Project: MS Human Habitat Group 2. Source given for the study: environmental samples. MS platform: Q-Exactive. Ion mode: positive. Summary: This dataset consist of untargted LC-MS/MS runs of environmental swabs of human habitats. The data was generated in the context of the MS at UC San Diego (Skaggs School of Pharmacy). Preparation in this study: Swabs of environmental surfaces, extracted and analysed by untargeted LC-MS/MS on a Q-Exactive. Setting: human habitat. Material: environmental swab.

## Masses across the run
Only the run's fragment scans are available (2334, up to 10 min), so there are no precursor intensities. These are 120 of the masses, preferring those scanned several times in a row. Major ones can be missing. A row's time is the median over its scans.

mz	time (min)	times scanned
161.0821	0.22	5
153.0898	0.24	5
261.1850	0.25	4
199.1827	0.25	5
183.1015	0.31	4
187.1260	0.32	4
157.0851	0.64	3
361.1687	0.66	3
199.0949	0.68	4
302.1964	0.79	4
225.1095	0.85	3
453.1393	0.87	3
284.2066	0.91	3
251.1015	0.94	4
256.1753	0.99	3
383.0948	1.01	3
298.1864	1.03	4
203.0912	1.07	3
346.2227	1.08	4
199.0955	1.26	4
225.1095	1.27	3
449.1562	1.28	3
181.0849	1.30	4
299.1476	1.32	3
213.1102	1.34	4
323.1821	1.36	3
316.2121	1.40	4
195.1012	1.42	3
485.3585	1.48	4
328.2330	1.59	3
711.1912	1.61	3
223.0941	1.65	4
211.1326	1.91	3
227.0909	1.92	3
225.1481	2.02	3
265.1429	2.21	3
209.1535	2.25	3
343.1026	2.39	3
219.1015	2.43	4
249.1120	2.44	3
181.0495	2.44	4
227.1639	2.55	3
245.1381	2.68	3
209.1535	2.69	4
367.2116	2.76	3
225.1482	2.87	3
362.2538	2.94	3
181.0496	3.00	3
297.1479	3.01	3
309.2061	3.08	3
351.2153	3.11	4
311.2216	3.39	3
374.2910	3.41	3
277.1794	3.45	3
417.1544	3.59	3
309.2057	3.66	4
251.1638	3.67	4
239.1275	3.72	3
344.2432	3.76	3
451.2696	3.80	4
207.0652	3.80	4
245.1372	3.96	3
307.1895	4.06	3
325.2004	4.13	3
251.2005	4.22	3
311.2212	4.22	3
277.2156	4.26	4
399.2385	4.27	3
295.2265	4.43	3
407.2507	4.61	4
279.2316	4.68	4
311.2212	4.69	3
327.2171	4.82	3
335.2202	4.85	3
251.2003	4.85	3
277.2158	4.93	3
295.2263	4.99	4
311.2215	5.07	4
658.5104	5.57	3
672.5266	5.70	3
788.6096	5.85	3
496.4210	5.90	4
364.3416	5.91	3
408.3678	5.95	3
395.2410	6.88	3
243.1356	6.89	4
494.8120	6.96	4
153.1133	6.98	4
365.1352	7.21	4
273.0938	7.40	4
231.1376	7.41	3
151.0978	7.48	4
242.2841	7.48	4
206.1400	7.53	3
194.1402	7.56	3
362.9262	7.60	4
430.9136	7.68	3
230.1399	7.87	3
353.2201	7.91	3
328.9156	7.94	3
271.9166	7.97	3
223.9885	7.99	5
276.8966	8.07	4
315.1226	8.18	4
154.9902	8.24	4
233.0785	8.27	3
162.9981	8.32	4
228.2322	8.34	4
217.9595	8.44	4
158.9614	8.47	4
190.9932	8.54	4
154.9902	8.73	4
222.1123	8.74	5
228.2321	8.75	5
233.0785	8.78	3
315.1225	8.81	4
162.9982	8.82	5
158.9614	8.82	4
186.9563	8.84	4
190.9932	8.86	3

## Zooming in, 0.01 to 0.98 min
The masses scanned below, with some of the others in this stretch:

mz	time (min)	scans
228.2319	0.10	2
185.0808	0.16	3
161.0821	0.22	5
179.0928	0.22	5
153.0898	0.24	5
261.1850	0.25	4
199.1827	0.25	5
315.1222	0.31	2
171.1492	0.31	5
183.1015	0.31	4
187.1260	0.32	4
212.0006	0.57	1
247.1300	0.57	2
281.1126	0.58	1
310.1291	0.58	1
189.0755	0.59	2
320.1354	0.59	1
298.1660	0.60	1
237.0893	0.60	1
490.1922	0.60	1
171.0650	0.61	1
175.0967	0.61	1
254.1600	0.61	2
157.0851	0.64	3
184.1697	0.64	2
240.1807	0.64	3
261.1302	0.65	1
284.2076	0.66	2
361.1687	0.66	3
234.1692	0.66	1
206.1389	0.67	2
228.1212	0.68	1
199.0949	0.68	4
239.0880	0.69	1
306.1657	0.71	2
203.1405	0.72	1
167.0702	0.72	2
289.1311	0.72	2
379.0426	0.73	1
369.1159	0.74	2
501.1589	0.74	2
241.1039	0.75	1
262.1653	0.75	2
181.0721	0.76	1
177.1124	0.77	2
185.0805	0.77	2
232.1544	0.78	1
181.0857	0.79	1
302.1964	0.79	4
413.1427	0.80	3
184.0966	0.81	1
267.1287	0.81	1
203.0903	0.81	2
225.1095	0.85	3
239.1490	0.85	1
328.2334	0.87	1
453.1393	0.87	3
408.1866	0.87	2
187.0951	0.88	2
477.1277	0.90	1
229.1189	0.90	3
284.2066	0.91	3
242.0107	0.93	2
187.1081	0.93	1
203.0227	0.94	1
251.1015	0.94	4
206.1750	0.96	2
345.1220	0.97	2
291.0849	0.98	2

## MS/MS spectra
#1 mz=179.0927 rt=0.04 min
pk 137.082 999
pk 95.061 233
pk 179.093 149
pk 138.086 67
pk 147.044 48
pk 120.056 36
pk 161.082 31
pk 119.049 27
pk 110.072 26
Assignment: Tentative composition C8H11N4O+.
Peak assignments:
95.061 C5H7N2+
137.082 C6H9N4+
179.093 precursor

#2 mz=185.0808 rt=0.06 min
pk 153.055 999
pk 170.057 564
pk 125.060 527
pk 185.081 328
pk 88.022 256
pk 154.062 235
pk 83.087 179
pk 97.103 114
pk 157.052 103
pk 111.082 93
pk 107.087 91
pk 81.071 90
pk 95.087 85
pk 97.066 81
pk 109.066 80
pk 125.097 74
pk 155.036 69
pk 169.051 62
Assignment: Ion C9H13O4+, likely [M+H]+ of C9H12O4; structure open. Likely class: Phenols.
Peak assignments:
125.060 C7H9O2+
153.055 C8H9O3+
154.062 C8H10O3+•
169.051 C8H9O4+
170.057 C8H10O4+•
185.081 precursor

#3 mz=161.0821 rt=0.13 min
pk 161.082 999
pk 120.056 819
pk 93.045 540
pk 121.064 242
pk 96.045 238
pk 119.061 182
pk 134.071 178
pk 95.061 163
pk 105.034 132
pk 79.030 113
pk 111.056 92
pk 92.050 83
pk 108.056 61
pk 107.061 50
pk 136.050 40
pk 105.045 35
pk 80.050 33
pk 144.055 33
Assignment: The ion is C8H9N4+.
Peak assignments:
79.030 C4H3N2+
80.050 C5H6N+
92.050 C6H6N+
93.045 C5H5N2+
95.061 C5H7N2+
105.045 C6H5N2+
107.061 C6H7N2+
108.056 C5H6N3+
119.061 C7H7N2+
120.056 C6H6N3+
121.064 C6H7N3+•
134.071 C7H8N3+
144.055 C8H6N3+
161.082 precursor

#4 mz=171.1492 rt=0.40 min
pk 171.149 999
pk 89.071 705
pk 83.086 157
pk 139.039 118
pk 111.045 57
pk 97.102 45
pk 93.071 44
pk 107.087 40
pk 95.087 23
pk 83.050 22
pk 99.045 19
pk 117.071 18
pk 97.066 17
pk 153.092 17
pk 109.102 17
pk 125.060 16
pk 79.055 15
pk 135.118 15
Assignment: Ion C9H19N2O+, likely [M+H]+ of C9H18N2O; structure open.
Peak assignments:
83.086 C6H11+
89.071 C3H9N2O+
171.149 precursor
Structure candidates for C9H18N2O [M+H]+, most likely first:
3-Cyclohexyl-1,1-dimethylurea, CN(C)C(=O)NC1CCCCC1 0.25
1-Cyclohexyl-3-ethylurea, CCNC(=O)NC1CCCCC1 0.05
not listed 0.70

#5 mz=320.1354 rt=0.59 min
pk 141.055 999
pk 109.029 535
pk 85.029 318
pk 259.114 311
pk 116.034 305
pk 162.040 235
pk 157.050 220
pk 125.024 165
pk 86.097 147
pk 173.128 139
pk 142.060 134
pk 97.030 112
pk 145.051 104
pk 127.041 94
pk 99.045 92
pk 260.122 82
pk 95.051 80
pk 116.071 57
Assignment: The ion is C13H22NO8+.
Peak assignments:
85.029 C4H5O2+
99.045 C5H7O2+
109.029 C6H5O2+
125.024 C6H5O3+
141.055 C7H9O3+
157.050 C7H9O4+
162.040 C5H8NO5+

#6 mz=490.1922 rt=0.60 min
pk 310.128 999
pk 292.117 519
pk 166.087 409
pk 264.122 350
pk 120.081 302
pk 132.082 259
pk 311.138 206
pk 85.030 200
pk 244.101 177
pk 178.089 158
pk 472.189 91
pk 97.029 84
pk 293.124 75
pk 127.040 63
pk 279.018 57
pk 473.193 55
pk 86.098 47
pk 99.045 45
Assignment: Ion C21H32NO12+, likely [M+H]+ of C21H31NO12; structure open.
Peak assignments:
86.098 C5H12N+
97.029 C5H5O2+
120.081 C8H10N+
127.040 C6H7O3+
166.087 C9H12NO2+
264.122 C14H18NO4+
292.117 C15H18NO5+
293.124 C12H21O8+
310.128 C15H20NO6+
311.138 C15H21NO6+•
Structure candidates for C21H31NO12 [M+H]+, most likely first:
O=C(O)C(Cc1ccccc1)NCC1(O)OCC(O)C(OC2OC(CO)C(O)C(O)C2O)C1O 0.24
O=C(O)C(Cc1ccccc1)NCC1(O)OC(CO)C(OC2OC(CO)C(O)C(O)C2O)C1O (in silico) 0.06
not listed 0.70

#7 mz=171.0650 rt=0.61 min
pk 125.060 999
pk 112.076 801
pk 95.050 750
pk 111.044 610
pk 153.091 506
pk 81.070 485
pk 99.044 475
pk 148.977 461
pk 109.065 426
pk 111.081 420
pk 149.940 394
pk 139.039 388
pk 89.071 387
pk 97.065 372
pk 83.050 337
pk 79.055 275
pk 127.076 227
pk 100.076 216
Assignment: Precursor loses CH4O to 139.039, CH2O2 to 125.060, C2H4O2 to 111.044, C2H2O3 to 97.065. By mass alone: 139.039 C7H7O3+, 127.076 C7H11O2+, 125.060 C7H9O2+, 111.081 C7H11O+, 111.044 C6H7O2+, 109.065 C7H9O+, 99.044 C5H7O2+, 97.065 C6H9O+, 95.050 C6H7O+, 89.071 C3H9N2O+, 83.050 C5H7O+, 81.070 C6H9+, 79.055 C6H7+.

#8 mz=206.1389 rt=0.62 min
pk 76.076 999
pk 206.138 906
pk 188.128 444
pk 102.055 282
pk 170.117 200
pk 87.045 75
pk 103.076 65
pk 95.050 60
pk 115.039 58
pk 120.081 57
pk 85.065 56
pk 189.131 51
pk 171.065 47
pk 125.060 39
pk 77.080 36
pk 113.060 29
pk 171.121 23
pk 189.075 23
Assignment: [M+H]+ of C9H19NO4. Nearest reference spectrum Dexpanthenol, CC(C)(CO)C(O)C(=O)NCCCO; the fit is partial, so an isomer is as likely. Class: Lipids and lipid-like molecules > Fatty Acyls.
Peak assignments:
76.076 C3H10NO+
85.065 C5H9O+
95.050 C6H7O+
102.055 C4H8NO2+
103.076 C5H11O2+
113.060 C6H9O2+
170.117 C9H16NO2+
188.128 C9H18NO3+
206.138 precursor

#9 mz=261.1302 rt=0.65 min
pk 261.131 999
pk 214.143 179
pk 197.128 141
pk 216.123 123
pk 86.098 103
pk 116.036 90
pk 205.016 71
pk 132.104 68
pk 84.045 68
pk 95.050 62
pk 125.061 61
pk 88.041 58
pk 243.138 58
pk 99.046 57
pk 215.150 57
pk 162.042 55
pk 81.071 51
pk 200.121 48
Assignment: By mass alone: 95.050 C6H7O+.

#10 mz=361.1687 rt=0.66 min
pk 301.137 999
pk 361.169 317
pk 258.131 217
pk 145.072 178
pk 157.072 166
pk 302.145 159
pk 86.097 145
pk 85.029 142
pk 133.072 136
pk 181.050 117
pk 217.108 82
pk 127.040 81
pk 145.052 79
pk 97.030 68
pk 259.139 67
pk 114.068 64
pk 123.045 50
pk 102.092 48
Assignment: By mass alone: 86.097 C5H12N+, 85.029 C4H5O2+. Candidate ion formulas, none certain: C18H25N4O2S+ 0.28.

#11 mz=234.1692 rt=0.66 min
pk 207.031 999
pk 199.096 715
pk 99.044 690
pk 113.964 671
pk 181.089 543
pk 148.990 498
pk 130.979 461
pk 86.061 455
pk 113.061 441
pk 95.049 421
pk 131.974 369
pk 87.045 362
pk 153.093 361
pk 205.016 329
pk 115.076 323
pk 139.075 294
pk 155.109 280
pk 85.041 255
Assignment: Tentative composition C11H24NO4+. Much of the strong signal is not assigned to this ion.

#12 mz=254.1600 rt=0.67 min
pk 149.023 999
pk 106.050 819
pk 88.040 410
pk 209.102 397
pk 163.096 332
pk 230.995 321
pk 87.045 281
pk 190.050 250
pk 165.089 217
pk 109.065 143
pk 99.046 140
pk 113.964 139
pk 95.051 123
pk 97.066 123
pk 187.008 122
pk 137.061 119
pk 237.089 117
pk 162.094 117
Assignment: The ion is C10H24NO6+. This scan alone may not settle the call.

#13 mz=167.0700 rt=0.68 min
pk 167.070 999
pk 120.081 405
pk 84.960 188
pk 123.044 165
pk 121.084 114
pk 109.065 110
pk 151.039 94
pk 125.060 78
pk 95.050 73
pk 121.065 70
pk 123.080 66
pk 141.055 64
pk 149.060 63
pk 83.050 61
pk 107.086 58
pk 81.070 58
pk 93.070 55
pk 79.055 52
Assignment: Precursor loses H2O to 149.060, C2H2O to 125.060, CH2O2 to 121.065, C3H2O3 to 81.070. By mass alone: 141.055 C7H9O3+, 125.060 C7H9O2+, 123.044 C7H7O2+, 121.065 C8H9O+, 109.065 C7H9O+, 107.086 C8H11+, 95.050 C6H7O+, 93.070 C7H9+, 83.050 C5H7O+, 81.070 C6H9+, 79.055 C6H7+.

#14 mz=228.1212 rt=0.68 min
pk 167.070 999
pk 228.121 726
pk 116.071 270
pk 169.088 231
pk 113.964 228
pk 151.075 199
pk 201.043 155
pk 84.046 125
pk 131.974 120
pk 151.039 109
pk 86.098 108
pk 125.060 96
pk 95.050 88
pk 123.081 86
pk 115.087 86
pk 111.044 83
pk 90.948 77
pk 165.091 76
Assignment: Comes out with scan 8, and together they fit one molecule, C9H19NO4, as [M+H]+ there and [M+Na]+ here. The ion is then C9H19NNaO4+.

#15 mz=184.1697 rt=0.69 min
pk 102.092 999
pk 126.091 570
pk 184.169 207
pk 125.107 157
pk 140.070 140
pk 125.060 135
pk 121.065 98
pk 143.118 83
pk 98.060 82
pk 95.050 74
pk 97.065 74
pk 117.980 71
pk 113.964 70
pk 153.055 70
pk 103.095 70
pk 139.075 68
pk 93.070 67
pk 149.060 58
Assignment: Ion C11H22NO+, likely [M+H]+ of C11H21NO; structure open.
Peak assignments:
93.070 C7H9+
95.050 C6H7O+
97.065 C6H9O+
98.060 C5H8NO+
102.092 C5H12NO+
126.091 C7H12NO+
184.169 precursor

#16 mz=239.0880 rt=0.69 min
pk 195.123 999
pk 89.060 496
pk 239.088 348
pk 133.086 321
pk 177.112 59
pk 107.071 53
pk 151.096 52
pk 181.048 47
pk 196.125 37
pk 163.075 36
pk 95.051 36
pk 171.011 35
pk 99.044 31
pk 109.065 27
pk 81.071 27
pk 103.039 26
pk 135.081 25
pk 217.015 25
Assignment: By mass alone: 133.086 C6H13O3+, 107.071 C4H11O3+, 89.060 C4H9O2+. Possible markers: 133.086 (polyethylene glycol unit), 89.060 (polyethylene glycol unit).

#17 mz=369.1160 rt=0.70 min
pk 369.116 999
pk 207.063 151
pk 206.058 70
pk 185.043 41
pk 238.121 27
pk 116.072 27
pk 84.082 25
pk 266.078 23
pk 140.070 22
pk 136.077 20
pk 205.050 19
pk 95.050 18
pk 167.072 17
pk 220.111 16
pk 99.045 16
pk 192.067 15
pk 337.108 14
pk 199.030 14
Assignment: Precursor loses C6H10O5 to 207.063. By mass alone: 136.077 C8H10NO+, 95.050 C6H7O+.

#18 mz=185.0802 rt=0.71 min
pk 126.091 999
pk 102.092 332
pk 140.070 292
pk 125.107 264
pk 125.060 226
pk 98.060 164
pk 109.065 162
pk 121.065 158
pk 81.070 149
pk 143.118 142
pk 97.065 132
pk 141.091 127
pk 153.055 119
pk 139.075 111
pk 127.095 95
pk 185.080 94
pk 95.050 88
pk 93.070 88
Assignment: Ion C9H13O4+, likely [M+H]+ of C9H12O4; structure open. Much of the strong signal is not assigned to this ion.

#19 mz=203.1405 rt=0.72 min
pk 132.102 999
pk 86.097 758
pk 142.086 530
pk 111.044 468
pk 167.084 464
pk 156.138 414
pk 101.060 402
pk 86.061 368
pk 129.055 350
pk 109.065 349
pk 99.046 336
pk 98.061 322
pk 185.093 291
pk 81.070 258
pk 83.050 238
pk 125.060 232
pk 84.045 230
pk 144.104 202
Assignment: By mass alone: 129.055 C6H9O3+, 109.065 C7H9O+, 101.060 C5H9O2+, 98.061 C5H8NO+, 86.097 C5H12N+, 84.045 C4H6NO+, 83.050 C5H7O+, 81.070 C6H9+. Possible markers: 86.097 (leucine or isoleucine immonium), 84.045 (glutamate or glutamine fragment).

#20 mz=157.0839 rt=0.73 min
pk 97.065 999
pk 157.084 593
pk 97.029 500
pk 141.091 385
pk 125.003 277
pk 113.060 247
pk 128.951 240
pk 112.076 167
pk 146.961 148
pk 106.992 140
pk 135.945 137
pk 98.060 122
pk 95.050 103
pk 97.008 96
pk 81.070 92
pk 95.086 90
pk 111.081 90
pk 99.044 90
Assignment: Tentative composition C6H14NaO3+. The call may need more than this one scan. Much of the strong signal is not assigned to this ion.

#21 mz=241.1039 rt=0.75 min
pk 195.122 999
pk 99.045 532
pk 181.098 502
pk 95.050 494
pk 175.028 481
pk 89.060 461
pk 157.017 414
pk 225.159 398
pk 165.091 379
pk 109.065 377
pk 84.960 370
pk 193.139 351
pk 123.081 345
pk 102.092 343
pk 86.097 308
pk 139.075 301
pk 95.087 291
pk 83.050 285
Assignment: By mass alone: 99.045 C5H7O2+, 89.060 C4H9O2+, 83.050 C5H7O+. Possible markers: 89.060 (polyethylene glycol unit).

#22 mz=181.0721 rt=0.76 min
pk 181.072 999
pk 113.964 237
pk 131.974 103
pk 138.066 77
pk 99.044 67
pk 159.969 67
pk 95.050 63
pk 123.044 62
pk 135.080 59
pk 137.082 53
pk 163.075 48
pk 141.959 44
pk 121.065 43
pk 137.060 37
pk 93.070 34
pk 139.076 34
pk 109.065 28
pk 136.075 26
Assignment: Tentative composition C7H9N4O2+.

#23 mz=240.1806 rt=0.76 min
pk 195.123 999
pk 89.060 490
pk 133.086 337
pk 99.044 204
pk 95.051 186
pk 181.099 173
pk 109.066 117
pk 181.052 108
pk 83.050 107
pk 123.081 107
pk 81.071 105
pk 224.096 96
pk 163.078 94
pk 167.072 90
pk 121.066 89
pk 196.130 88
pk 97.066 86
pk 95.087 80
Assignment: Likely 3,6,9,12-Tetraoxatetradecan-1-ol, CCOCCOCCOCCOCCO (C10H22O5, [M+NH4]+). Likely class: Organooxygen compounds. This scan alone may not settle the call.
Peak assignments:
83.050 C5H7O+
89.060 C4H9O2+
99.044 C5H7O2+
195.123 C8H19O5+
Structure candidates for C10H22O5 [M+NH4]+, most likely first:
3,6,9,12-Tetraoxatetradecan-1-ol, CCOCCOCCOCCOCCO 0.72
not listed 0.28

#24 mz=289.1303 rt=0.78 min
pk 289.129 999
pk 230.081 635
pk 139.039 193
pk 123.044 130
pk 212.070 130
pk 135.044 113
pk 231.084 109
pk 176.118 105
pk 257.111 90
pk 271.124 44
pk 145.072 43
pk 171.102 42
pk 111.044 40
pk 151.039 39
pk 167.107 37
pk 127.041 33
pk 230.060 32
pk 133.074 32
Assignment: Ion C14H17N4O3+, likely [M+H]+ of C14H16N4O3; structure open.
Peak assignments:
111.044 C6H7O2+
123.044 C7H7O2+
135.044 C8H7O2+
139.039 C7H7O3+
145.072 C4H9N4O2+
151.039 C8H7O3+
167.107 C10H15O2+
176.118 C10H14N3+
212.070 C13H10NO2+
230.081 C13H12NO3+
289.129 precursor

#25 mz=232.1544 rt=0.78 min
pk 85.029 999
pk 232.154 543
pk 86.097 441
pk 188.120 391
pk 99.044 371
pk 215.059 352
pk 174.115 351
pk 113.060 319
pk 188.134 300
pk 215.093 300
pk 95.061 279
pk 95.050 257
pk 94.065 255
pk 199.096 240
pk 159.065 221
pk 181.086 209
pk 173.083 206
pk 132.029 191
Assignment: The ion is C11H22NO4+.

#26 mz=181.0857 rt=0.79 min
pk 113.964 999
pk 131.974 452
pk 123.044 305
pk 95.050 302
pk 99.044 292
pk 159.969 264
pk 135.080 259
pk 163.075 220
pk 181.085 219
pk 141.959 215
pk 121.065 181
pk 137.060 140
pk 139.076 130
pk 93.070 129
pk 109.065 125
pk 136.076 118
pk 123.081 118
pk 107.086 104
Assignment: Tentative composition C10H13O3+.
Peak assignments:
93.070 C7H9+
95.050 C6H7O+
99.044 C5H7O2+
107.086 C8H11+
109.065 C7H9O+
121.065 C8H9O+
123.044 C7H7O2+
137.060 C8H9O2+
139.076 C8H11O2+
163.075 C10H11O2+
181.085 precursor

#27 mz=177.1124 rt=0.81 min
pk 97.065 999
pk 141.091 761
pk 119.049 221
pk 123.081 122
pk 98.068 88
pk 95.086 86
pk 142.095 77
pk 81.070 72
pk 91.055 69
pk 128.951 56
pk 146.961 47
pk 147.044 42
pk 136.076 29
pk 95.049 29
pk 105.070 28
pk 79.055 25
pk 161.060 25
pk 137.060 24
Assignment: Ion C8H17O4+, likely [M+H]+ of C8H16O4; structure open.
Peak assignments:
81.070 C6H9+
91.055 C7H7+
95.086 C7H11+
97.065 C6H9O+
141.091 C8H13O2+
Structure candidates for C8H16O4 [M+H]+, most likely first:
CC(O)C1(O)CCC(O)OC1C (in silico) 0.18
2,3-Dihydropyrenophorolic acid, CC(O)CCC(O)CCC(=O)O 0.04
not listed 0.78

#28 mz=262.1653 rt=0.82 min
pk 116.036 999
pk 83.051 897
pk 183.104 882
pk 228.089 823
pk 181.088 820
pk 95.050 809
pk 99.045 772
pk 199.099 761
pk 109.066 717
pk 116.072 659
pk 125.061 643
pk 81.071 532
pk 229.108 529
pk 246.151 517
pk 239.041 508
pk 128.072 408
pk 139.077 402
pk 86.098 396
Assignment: Tentative composition C12H24NO5+.

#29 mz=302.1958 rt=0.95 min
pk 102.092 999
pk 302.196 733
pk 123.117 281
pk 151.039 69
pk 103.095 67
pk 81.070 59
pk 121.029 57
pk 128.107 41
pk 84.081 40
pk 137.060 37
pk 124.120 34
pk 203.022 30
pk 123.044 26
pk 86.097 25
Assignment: Likely CC1(C)CC(OC(=O)CCC(=O)O)CC(C)(C)N1CCO (C15H27NO5, [M+H]+).
Peak assignments:
81.070 C6H9+
84.081 C5H10N+ tetrahydropyridinium (piperidine type)
102.092 C5H12NO+
121.029 C7H5O2+
123.117 C9H15+
128.107 C7H14NO+
151.039 C8H7O3+
302.196 precursor
Structure candidates for C15H27NO5 [M+H]+, most likely first:
CC1(C)CC(OC(=O)CCC(=O)O)CC(C)(C)N1CCO 0.71
not listed 0.29

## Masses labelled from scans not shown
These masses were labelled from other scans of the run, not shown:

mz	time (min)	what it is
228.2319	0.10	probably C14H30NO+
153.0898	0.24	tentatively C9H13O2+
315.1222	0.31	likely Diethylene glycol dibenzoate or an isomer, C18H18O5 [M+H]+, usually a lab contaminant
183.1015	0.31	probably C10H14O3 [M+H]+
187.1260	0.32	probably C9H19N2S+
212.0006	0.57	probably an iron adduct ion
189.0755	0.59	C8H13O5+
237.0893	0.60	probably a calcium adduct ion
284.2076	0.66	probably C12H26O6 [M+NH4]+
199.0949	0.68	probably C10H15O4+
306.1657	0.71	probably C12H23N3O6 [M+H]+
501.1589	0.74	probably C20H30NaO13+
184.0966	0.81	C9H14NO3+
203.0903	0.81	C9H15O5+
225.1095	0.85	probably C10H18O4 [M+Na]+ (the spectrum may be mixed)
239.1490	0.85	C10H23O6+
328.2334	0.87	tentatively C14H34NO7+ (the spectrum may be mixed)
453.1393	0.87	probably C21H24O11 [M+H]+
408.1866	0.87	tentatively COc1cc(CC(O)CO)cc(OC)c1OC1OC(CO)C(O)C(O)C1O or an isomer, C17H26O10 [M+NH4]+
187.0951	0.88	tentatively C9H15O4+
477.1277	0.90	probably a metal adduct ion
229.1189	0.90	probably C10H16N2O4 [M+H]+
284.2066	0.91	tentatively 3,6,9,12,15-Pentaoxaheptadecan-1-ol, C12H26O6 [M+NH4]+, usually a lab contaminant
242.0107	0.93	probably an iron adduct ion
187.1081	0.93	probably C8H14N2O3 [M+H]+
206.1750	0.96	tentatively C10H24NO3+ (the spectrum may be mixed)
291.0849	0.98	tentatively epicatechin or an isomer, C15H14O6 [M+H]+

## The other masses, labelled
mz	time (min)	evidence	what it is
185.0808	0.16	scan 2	probably C9H12O4 [M+H]+
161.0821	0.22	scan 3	C8H9N4+
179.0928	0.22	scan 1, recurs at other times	tentatively C8H11N4O+ (perhaps background, or a peak's tail)
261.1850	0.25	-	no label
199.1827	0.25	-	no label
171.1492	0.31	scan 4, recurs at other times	probably C9H18N2O [M+H]+ (perhaps background, or a peak's tail)
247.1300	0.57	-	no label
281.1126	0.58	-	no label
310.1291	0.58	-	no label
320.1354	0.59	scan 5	C13H22NO8+
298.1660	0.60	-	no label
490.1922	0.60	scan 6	probably C21H31NO12 [M+H]+
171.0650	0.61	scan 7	no label
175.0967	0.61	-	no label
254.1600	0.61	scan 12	probably C10H24NO6+
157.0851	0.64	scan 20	tentatively C6H14NaO3+ (the spectrum may be mixed)
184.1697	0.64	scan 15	probably C11H21NO [M+H]+
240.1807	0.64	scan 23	likely 3,6,9,12-Tetraoxatetradecan-1-ol, C10H22O5 [M+NH4]+, usually a lab contaminant
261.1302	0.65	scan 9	no label
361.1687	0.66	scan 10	no label
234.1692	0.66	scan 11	tentatively C11H24NO4+ (the spectrum may be mixed)
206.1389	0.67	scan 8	tentatively Dexpanthenol or an isomer, C9H19NO4 [M+H]+
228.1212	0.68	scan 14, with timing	probably [M+Na]+ of the molecule that gives 206.1389 (tentatively Dexpanthenol or an isomer)
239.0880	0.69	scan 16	no label
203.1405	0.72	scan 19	no label
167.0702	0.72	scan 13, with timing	probably [M+H-H2O]+ of the molecule that gives 185.0805 (C9H12O4)
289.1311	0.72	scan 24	probably C14H16N4O3 [M+H]+
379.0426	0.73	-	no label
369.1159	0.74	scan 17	no label
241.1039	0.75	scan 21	no label
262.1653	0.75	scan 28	tentatively C12H24NO5+
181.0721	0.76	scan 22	tentatively C7H9N4O2+
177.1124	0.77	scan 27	probably C8H16O4 [M+H]+
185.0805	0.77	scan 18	probably C9H12O4 [M+H]+ (the spectrum may be mixed)
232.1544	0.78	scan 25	probably C11H22NO4+
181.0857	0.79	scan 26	tentatively C10H13O3+
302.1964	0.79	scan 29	likely CC1(C)CC(OC(=O)CCC(=O)O)CC(C)(C)N1CCO, C15H27NO5 [M+H]+, usually a lab contaminant
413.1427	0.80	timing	probably [M+Na]+ of the molecule that gives 408.1866 (tentatively COc1cc(CC(O)CO)cc(OC)c1OC1OC(CO)C(O)C(O)C1O or an isomer)
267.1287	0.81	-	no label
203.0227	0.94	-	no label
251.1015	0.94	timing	probably [M+Na]+ of the molecule that gives 229.1189 (C10H16N2O4)
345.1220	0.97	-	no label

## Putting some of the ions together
- At 0.67 min, 2 masses probably come from one molecule, tentatively Dexpanthenol or an isomer (C9H19NO4): 206.1389 [M+H]+ and 228.1212 [M+Na]+.
- At 0.77 min, 2 masses probably come from one molecule, C9H12O4: 185.0805 [M+H]+ and 167.0702 [M+H-H2O]+.
- At 0.87 min, 2 masses probably come from one molecule, tentatively COc1cc(CC(O)CO)cc(OC)c1OC1OC(CO)C(O)C(O)C1O or an isomer (C17H26O10): 408.1866 [M+NH4]+ and 413.1427 [M+Na]+.
- At 0.90 min, 2 masses probably come from one molecule, C10H16N2O4: 229.1189 [M+H]+ and 251.1015 [M+Na]+.